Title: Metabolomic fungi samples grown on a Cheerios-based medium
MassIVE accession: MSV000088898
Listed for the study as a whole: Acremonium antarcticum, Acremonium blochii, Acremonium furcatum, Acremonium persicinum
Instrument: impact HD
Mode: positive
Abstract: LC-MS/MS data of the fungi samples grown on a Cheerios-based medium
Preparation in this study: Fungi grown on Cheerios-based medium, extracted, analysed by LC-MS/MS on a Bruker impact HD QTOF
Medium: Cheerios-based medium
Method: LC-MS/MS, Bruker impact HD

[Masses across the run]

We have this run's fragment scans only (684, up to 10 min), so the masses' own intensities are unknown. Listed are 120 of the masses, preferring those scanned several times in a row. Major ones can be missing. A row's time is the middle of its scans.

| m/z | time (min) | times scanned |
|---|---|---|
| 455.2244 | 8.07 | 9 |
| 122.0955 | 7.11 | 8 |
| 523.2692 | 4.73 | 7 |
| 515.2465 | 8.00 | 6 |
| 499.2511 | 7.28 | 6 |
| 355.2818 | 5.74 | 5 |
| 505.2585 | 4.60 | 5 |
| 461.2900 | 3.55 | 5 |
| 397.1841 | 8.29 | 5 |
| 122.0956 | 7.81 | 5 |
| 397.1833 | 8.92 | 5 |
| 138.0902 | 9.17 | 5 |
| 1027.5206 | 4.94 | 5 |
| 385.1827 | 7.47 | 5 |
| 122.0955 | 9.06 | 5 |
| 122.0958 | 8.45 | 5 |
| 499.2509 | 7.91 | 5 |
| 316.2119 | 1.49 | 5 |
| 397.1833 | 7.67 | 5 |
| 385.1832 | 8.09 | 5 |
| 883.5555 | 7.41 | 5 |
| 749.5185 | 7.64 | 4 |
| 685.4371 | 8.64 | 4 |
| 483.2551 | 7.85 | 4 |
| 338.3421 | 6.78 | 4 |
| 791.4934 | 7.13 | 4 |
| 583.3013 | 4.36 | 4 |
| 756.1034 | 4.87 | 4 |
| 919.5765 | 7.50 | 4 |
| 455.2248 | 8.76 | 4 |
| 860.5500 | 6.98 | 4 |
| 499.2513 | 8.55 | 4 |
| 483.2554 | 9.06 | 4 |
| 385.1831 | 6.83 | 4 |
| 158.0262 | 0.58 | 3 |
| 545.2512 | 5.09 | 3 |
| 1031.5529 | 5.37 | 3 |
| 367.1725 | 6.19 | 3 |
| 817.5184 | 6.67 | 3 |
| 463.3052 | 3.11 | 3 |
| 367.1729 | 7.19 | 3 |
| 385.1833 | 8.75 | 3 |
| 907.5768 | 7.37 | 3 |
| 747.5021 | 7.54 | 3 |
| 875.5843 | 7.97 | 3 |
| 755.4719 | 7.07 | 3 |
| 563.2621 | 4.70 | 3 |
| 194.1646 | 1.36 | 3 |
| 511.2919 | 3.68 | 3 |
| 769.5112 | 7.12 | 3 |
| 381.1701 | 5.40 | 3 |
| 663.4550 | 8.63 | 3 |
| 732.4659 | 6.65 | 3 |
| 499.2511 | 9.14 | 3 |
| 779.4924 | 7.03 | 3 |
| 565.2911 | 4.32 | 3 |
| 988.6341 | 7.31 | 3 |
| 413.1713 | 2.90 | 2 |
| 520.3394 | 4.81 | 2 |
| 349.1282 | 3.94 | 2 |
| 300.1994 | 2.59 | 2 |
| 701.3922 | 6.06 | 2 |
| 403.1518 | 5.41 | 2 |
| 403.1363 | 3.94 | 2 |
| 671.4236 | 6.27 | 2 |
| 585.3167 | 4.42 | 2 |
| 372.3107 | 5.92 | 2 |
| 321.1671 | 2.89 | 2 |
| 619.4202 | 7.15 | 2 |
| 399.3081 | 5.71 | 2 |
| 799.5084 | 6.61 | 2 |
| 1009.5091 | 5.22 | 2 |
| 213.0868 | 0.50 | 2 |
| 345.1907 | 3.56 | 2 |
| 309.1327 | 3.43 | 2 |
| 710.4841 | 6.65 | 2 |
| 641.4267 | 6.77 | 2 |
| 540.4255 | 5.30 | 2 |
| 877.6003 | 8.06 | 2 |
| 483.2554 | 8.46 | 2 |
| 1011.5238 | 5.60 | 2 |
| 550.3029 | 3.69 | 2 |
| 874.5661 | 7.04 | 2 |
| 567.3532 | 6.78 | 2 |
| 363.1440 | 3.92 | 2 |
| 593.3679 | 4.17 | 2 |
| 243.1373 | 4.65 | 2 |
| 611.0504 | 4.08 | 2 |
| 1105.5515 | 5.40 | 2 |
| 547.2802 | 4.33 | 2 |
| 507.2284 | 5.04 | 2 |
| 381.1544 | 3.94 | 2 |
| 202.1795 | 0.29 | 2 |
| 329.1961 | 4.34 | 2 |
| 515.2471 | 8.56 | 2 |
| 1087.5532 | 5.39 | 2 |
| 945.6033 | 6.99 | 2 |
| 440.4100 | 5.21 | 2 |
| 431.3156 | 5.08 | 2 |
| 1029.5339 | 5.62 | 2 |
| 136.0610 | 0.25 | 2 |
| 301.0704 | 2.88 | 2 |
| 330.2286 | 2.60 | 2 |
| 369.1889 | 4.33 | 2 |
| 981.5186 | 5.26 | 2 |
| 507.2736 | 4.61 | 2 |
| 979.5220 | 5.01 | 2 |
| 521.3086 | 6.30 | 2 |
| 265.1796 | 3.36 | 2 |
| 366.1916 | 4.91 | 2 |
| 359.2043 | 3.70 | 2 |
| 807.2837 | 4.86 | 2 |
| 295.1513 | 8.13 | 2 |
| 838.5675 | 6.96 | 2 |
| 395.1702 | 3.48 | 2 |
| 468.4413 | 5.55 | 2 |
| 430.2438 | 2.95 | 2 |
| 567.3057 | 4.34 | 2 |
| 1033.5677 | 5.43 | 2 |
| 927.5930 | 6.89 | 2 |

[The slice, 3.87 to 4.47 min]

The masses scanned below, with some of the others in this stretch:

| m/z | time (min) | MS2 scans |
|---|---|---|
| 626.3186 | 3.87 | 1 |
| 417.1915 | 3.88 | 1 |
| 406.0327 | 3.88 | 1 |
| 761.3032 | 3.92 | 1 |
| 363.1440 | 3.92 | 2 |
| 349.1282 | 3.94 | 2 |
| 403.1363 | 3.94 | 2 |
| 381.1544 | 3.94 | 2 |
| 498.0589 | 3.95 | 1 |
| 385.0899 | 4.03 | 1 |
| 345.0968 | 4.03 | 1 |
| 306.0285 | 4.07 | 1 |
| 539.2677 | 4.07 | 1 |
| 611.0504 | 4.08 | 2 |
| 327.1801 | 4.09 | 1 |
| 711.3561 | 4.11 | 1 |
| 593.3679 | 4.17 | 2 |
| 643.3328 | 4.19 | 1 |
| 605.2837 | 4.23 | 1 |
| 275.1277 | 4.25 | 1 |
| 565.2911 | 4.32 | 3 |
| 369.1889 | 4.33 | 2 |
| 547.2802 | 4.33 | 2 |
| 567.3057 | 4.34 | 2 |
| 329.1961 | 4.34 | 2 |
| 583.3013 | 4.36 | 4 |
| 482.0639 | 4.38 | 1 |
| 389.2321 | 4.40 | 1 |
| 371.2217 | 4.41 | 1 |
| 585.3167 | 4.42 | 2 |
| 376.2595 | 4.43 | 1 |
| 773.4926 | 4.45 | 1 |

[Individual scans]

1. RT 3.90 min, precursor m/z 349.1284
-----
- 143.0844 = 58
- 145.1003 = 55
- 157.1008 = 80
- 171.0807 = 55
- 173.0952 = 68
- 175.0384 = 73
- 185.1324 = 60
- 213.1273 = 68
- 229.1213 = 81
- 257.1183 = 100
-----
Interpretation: Ion C18H21O7+, likely [M+H]+ of C18H20O7; structure open.
Peak assignments:
m/z 143.0844 C11H11+
m/z 145.1003 C11H13+
m/z 157.1008 C12H13+
m/z 173.0952 C12H13O+
m/z 175.0384 C10H7O3+
m/z 185.1324 C14H17+
m/z 213.1273 C15H17O+
m/z 229.1213 C15H17O2+

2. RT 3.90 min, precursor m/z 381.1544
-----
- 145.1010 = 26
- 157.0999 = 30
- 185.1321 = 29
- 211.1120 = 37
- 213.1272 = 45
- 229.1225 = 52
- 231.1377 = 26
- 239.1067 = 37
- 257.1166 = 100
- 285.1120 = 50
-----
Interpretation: Ion C19H25O8+, likely [M+H]+ of C19H24O8; structure open.
Peak assignments:
m/z 145.1010 C11H13+
m/z 157.0999 C12H13+
m/z 185.1321 C14H17+
m/z 213.1272 C15H17O+
m/z 231.1377 C15H19O2+
m/z 257.1166 C16H17O3+

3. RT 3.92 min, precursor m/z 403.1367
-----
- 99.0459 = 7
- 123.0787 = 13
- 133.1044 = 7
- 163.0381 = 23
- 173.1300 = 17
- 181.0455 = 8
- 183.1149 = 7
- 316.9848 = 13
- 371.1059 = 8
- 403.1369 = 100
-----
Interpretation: Comes out with scan 2, and together they fit one molecule, C19H24O8, as [M+H]+ there and [M+Na]+ here. Going by this scan only: No confident formula. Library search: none.

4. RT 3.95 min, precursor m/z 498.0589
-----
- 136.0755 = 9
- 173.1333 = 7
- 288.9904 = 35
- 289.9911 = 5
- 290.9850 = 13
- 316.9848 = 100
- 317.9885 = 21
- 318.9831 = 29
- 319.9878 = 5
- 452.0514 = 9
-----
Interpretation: Tentative composition C24H17ClNO9+.
Peak assignments:
m/z 136.0755 C8H10NO+
m/z 318.9831 C11H8ClO9+
m/z 452.0514 C23H15ClNO7+

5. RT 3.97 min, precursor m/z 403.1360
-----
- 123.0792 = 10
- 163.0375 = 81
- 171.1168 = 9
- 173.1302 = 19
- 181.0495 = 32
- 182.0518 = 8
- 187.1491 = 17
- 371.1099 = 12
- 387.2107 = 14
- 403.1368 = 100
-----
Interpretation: Comes out with scan 2, and together they fit one molecule, C19H24O8, as [M+H]+ there and [M+Na]+ here. So this ion is probably C19H24NaO8+.
Peak assignments:
m/z 123.0792 C8H11O+
m/z 163.0375 C9H7O3+
m/z 171.1168 C13H15+
m/z 181.0495 C9H9O4+
m/z 403.1368 C19H24NaO8+ (precursor)

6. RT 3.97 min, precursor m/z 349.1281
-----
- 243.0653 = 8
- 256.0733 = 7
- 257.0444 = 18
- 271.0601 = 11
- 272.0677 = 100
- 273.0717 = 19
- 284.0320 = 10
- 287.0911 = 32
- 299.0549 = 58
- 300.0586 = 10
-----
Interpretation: Ion C18H21O7+, likely [M+H]+ of C18H20O7; structure open. Likely class: Benzene and substituted derivatives.
Peak assignments:
m/z 272.0677 C15H12O5+•
m/z 287.0911 C16H15O5+

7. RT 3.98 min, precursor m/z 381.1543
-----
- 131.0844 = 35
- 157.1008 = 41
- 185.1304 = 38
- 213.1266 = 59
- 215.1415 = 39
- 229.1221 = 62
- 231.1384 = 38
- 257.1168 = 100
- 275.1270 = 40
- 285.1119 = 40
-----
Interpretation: Ion C19H25O8+, likely [M+H]+ of C19H24O8; structure open.
Peak assignments:
m/z 131.0844 C10H11+
m/z 157.1008 C12H13+
m/z 213.1266 C15H17O+
m/z 215.1415 C15H19O+
m/z 229.1221 C15H17O2+
m/z 257.1168 C16H17O3+
m/z 275.1270 C16H19O4+

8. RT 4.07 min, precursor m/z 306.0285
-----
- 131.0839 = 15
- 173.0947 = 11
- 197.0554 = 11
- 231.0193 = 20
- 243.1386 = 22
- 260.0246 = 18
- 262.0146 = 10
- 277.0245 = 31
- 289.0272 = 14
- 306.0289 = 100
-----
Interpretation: No confident formula. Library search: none.

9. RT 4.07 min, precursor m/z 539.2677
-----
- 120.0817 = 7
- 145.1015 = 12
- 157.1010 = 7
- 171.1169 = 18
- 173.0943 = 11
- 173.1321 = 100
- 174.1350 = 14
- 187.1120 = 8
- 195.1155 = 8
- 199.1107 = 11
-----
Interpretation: Low-mass fragments fit 173.1321 C13H17+, 157.1010 C12H13+. No confident formula. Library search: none.

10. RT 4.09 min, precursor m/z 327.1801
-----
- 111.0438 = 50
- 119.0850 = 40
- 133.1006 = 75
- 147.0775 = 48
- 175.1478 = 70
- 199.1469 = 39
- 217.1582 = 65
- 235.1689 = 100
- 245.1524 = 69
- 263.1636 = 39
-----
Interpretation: Ion C17H27O6+, likely [M+H]+ of C17H26O6; structure open.
Peak assignments:
m/z 111.0438 C6H7O2+
m/z 119.0850 C9H11+
m/z 133.1006 C10H13+
m/z 175.1478 C13H19+
m/z 199.1469 C15H19+
m/z 217.1582 C15H21O+
m/z 235.1689 C15H23O2+
m/z 245.1524 C16H21O2+
m/z 263.1636 C16H23O3+
Candidates for C17H26O6 [M+H]+, with the chance of each:
2-(1-carboxyundec-10-enyl)-5-oxooxolane-2-carboxylic acid, C=CCCCCCCCCC(C(=O)O)C1(C(=O)O)CCC(=O)O1 (0.29)
CCCCCCC1C=CC(C(C)C(=O)O)C(C(=O)O)C1C(=O)O (0.04)
CCCCCCC1C=CC(CCC(=O)O)C(C(=O)O)C1C(=O)O (0.03)
other (0.64)

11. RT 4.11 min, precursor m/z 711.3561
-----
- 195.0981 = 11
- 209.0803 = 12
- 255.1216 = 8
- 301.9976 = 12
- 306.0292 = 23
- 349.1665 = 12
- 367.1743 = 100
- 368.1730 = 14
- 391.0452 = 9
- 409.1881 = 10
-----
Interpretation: Tentative composition C34H56NaO14+.
Peak assignments:
m/z 195.0981 C9H16NaO3+
m/z 209.0803 C11H13O4+
m/z 255.1216 C13H19O5+
m/z 367.1743 C19H27O7+
m/z 391.0452 C12H16NaO13+

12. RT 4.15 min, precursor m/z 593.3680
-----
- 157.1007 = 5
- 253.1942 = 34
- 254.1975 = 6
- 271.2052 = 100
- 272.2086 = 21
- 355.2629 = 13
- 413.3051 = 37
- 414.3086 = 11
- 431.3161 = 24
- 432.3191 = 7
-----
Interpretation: [M+H]+ of C33H52O9; a weak lead is CC1C2C(CC3C4CC=C5CC(O)CCC5(C)C4CCC32C)OC12CCC(C)(COC1OC(CO)C(O)C(O)C1O)O2 or something close to it. Likely class: Steroids and steroid derivatives.
Peak assignments:
m/z 157.1007 C12H13+
m/z 253.1942 C19H25+
m/z 271.2052 C19H27O+

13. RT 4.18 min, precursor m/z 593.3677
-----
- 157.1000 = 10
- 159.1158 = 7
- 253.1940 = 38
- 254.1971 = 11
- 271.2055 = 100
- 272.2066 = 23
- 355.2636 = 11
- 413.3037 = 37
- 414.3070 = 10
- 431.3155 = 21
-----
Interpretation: The ion is C33H53O9+.

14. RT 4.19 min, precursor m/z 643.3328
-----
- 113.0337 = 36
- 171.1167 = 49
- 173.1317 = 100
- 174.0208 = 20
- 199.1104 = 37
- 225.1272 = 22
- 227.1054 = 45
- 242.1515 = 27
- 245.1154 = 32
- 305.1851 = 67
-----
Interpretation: Low-mass fragments fit 173.1317 C13H17+, 113.0337 C4H5N2O2+. No confident formula. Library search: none.

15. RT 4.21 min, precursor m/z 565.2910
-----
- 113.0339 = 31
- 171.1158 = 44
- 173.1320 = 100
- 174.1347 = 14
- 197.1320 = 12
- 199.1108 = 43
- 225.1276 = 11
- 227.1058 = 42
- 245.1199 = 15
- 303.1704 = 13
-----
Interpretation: Low-mass fragments fit 173.1320 C13H17+, 171.1158 C13H15+, 113.0339 C4H5N2O2+. No confident formula. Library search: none.

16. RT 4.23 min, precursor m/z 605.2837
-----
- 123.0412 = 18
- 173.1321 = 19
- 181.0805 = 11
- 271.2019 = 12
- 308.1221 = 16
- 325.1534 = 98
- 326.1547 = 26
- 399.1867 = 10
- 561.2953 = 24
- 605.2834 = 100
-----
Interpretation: Low-mass fragments fit 173.1321 C13H17+. Ranked ion formulas (unconfirmed): C32H42N2NaO8+ 0.19. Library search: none.

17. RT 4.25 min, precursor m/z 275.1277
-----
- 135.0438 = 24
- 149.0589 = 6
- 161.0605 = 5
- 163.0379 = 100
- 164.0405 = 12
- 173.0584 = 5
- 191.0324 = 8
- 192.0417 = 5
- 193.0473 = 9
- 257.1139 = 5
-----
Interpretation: Ion C16H19O4+, likely [M+H]+ of C16H18O4; structure open.
Peak assignments:
m/z 135.0438 C8H7O2+
m/z 149.0589 C9H9O2+
m/z 163.0379 C9H7O3+
m/z 173.0584 C11H9O2+
m/z 191.0324 C10H7O4+

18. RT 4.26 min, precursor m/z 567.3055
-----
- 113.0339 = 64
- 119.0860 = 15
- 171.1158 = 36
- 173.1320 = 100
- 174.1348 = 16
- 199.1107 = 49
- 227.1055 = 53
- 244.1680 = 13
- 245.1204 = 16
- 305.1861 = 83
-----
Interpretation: Low-mass fragments fit 173.1320 C13H17+, 171.1158 C13H15+, 113.0339 C4H5N2O2+. No confident formula. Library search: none.

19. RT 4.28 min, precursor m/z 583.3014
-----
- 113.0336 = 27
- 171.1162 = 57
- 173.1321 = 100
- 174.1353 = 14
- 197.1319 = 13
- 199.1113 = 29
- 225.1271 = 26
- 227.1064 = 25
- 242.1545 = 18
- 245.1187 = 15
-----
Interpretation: Low-mass fragments fit 173.1321 C13H17+, 171.1162 C13H15+, 113.0336 C4H5N2O2+. No confident formula. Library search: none.

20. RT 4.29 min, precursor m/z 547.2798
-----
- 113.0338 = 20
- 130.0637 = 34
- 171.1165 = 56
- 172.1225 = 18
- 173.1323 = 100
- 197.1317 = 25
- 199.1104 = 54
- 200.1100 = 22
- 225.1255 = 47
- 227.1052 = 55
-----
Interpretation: Low-mass fragments fit 173.1323 C13H17+, 171.1165 C13H15+, 113.0338 C4H5N2O2+. No confident formula. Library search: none.

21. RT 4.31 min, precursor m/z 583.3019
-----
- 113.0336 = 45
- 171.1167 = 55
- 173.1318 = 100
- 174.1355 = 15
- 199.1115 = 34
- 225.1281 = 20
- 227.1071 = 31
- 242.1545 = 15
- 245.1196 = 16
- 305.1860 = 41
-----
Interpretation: Low-mass fragments fit 173.1318 C13H17+, 171.1167 C13H15+, 113.0336 C4H5N2O2+. No confident formula. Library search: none.

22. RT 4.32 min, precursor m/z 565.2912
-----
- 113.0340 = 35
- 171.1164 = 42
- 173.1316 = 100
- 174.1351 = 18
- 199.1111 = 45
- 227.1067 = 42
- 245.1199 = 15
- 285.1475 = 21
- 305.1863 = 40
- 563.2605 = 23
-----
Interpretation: Low-mass fragments fit 173.1316 C13H17+, 171.1164 C13H15+, 113.0340 C4H5N2O2+. No confident formula. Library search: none.

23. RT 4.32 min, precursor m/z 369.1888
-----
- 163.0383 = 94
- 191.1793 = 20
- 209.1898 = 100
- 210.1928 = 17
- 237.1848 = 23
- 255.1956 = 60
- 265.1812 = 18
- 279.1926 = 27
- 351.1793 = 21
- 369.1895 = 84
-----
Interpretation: No confident formula. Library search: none.

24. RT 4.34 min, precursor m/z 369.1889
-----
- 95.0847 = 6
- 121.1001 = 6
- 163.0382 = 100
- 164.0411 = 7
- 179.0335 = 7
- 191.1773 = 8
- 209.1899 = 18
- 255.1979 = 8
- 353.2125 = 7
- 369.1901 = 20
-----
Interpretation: [M+Na]+ of C17H30O7; a weak lead is 3-Hydroxytetradecane-1,3,4-tricarboxylate, CCCCCCCCCCC(C(=O)O)C(O)(CCC(=O)O)C(=O)O or something close to it. A better scan would help confirm this.
Peak assignments:
m/z 95.0847 C7H11+
m/z 121.1001 C9H13+
m/z 163.0382 C9H7O3+
m/z 179.0335 C9H7O4+
m/z 209.1899 C14H25O+
m/z 369.1901 C17H30NaO7+ (precursor)
Candidates for C17H30O7 [M+Na]+, with the chance of each:
3-Hydroxytetradecane-1,3,4-tricarboxylate, CCCCCCCCCCC(C(=O)O)C(O)(CCC(=O)O)C(=O)O (0.27)
2-hydroxytetradecane-1,2,3-tricarboxylic acid, CCCCCCCCCCCC(C(=O)O)C(O)(CC(=O)O)C(=O)O (0.09)
other (0.64)

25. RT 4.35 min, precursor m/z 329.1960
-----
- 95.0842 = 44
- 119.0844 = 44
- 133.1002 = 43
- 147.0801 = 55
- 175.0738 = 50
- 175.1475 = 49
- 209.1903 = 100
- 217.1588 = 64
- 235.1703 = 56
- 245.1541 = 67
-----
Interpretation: Comes out with scan 24, and the two masses fit one molecule, C17H30O7, as [M+Na]+ there and [M+H-H2O]+ here. So this ion is probably C17H29O6+.
Peak assignments:
m/z 95.0842 C7H11+
m/z 119.0844 C9H11+
m/z 133.1002 C10H13+
m/z 147.0801 C10H11O+
m/z 175.0738 C11H11O2+
m/z 175.1475 C13H19+

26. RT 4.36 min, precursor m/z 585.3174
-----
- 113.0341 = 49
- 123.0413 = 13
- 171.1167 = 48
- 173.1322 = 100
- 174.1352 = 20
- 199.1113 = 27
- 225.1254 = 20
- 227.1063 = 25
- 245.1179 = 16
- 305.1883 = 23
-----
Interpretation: Low-mass fragments fit 173.1322 C13H17+, 113.0341 C4H5N2O2+. No confident formula. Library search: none.

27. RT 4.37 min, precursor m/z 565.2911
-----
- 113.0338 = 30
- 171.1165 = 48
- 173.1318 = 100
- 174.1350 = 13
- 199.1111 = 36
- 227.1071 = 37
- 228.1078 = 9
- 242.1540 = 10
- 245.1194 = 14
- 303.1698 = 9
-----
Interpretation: Low-mass fragments fit 173.1318 C13H17+, 171.1165 C13H15+, 113.0338 C4H5N2O2+. No confident formula. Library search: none.

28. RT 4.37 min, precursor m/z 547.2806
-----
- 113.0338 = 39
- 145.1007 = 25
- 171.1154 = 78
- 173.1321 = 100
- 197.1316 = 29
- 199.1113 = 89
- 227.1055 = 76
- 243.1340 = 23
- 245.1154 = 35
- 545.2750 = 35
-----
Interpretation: Low-mass fragments fit 173.1321 C13H17+, 171.1154 C13H15+, 145.1007 C11H13+, 113.0338 C4H5N2O2+. No confident formula. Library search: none.

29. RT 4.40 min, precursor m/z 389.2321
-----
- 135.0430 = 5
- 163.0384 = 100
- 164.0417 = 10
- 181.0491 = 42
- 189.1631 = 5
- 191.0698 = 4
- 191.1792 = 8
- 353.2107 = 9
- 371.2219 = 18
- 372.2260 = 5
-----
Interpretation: [M+H]+ of C23H32O5; a weak lead is Mer-NF5003E, CC1CCC2C(C)(C)C(O)CCC2(C)C12Cc1c(O)cc(CO)c(C=O)c1O2 or something close to it.
Peak assignments:
m/z 135.0430 C8H7O2+
m/z 163.0384 C9H7O3+
m/z 181.0491 C9H9O4+
m/z 189.1631 C14H21+
m/z 191.1792 C14H23+
m/z 353.2107 C23H29O3+
Candidates for C23H32O5 [M+H]+, with the chance of each:
Mer-NF5003E, CC1CCC2C(C)(C)C(O)CCC2(C)C12Cc1c(O)cc(CO)c(C=O)c1O2 (0.36)
Myrothecisin D, CC1CCC2C(=CCC(O)C2(C)C)C1(C)Cc1c(O)cc(CO)c(C=O)c1O (0.19)
CC1CCC2C(C)(C)C(O)CCC2(C)C12Cc1c(cc(CO)c(C=O)c1O)O2 (0.13)
other (0.32)

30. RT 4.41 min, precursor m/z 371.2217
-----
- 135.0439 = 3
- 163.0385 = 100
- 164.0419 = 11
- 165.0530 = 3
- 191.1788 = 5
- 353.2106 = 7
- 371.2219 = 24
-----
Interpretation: Elutes with scan 29, and the two masses fit one molecule, C23H32O5, as [M+H]+ there and [M+H-H2O]+ here. So this ion is probably C23H31O4+.
Peak assignments:
m/z 163.0385 C9H7O3+
m/z 191.1788 C14H23+
m/z 353.2106 C23H29O3+
m/z 371.2219 C23H31O4+ (precursor)

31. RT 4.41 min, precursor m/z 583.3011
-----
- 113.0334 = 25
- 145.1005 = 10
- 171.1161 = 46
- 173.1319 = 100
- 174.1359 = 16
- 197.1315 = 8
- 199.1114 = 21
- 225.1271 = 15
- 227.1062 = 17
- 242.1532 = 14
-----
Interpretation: Low-mass fragments fit 173.1319 C13H17+, 171.1161 C13H15+, 145.1005 C11H13+. No confident formula. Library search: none.

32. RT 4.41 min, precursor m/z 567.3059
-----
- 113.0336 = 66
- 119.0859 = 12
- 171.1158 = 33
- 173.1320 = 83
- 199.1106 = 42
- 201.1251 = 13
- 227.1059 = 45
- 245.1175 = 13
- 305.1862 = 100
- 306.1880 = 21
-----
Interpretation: Low-mass fragments fit 173.1320 C13H17+, 171.1158 C13H15+, 113.0336 C4H5N2O2+. No confident formula. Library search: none.

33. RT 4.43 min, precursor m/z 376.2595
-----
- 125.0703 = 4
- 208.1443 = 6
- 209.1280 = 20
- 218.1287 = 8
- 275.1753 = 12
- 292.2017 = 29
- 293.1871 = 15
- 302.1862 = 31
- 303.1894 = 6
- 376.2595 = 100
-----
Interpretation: [M+H]+ of C21H33N3O3, probably CC(C)(C)C(=O)Nc1cc(NC(=O)C(C)(C)C)cc(NC(=O)C(C)(C)C)c1. Likely class: Benzene and substituted derivatives.
Peak assignments:
m/z 125.0703 C6H9N2O+
m/z 208.1443 C11H18N3O+
m/z 209.1280 C11H17N2O2+
m/z 292.2017 C18H28O3+•
m/z 293.1871 C19H23N3+•
m/z 302.1862 C19H26O3+•
m/z 376.2595 C21H34N3O3+ (precursor)
Candidates for C21H33N3O3 [M+H]+, with the chance of each:
CC(C)(C)C(=O)Nc1cc(NC(=O)C(C)(C)C)cc(NC(=O)C(C)(C)C)c1 (0.71)
other (0.29)

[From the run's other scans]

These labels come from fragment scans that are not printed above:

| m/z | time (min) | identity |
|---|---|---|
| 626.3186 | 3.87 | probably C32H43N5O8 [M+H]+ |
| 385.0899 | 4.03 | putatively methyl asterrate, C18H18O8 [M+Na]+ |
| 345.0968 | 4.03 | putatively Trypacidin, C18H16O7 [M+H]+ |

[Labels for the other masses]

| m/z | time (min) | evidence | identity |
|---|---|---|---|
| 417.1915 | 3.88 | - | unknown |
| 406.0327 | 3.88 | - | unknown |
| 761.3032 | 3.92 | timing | probably [2M+H]+ of the molecule that gives 381.1544 (C19H24O8) |
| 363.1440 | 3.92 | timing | probably [M+H-H2O]+ of the molecule that gives 381.1544 (C19H24O8) |
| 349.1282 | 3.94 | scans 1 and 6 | probably C18H20O7 [M+H]+ |
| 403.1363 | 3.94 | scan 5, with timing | probably [M+Na]+ of the molecule that gives 381.1544 (C19H24O8) |
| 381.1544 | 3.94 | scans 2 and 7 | probably C19H24O8 [M+H]+ |
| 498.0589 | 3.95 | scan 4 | tentatively C24H17ClNO9+ |
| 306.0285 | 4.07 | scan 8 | unknown |
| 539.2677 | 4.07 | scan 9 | unknown |
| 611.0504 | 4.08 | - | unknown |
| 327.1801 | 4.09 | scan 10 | probably C17H26O6 [M+H]+ |
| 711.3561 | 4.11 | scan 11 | tentatively C34H56NaO14+ |
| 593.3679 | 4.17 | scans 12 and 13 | tentatively CC1C2C(CC3C4CC=C5CC(O)CCC5(C)C4CCC32C)OC12CCC(C)(COC1OC(CO)C(O)C(O)C1O)O2 or an isomer, C33H52O9 [M+H]+ |
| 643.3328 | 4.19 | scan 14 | unknown |
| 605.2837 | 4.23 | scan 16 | unknown |
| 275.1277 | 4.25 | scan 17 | probably C16H18O4 [M+H]+ |
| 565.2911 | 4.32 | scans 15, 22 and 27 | unknown |
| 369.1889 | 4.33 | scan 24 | tentatively 3-Hydroxytetradecane-1,3,4-tricarboxylate or an isomer, C17H30O7 [M+Na]+ |
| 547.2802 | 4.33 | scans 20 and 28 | unknown |
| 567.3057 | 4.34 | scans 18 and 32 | unknown |
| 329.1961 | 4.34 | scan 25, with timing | probably [M+H-H2O]+ of the molecule that gives 369.1889 (tentatively 3-Hydroxytetradecane-1,3,4-tricarboxylate or an isomer) |
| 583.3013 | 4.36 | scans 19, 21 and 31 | unknown |
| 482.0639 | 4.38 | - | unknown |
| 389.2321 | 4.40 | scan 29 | tentatively Mer-NF5003E or an isomer, C23H32O5 [M+H]+ |
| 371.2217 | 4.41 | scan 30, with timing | probably [M+H-H2O]+ of the molecule that gives 389.2321 (tentatively Mer-NF5003E or an isomer) |
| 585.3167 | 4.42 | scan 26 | unknown |
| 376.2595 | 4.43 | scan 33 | likely CC(C)(C)C(=O)Nc1cc(NC(=O)C(C)(C)C)cc(NC(=O)C(C)(C)C)c1, C21H33N3O3 [M+H]+, usually a lab contaminant |
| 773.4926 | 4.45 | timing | probably [2M+Na]+ of the molecule that gives 376.2595 (C21H33N3O3), usually a lab contaminant |

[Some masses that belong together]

- At 3.94 min, 4 masses probably come from one molecule, C19H24O8: 381.1544 [M+H]+, 403.1363 [M+Na]+, 363.1440 [M+H-H2O]+ and 761.3032 [2M+H]+.
- At 4.33 min, 2 masses probably come from one molecule, tentatively 3-Hydroxytetradecane-1,3,4-tricarboxylate or an isomer (C17H30O7): 369.1889 [M+Na]+ and 329.1961 [M+H-H2O]+.
- At 4.40 min, 2 masses probably come from one molecule, tentatively Mer-NF5003E or an isomer (C23H32O5): 389.2321 [M+H]+ and 371.2217 [M+H-H2O]+.
- At 4.43 min, 2 masses probably come from one molecule, likely CC(C)(C)C(=O)Nc1cc(NC(=O)C(C)(C)C)cc(NC(=O)C(C)(C)C)c1 (C21H33N3O3), usually a lab contaminant: 376.2595 [M+H]+ and 773.4926 [2M+Na]+.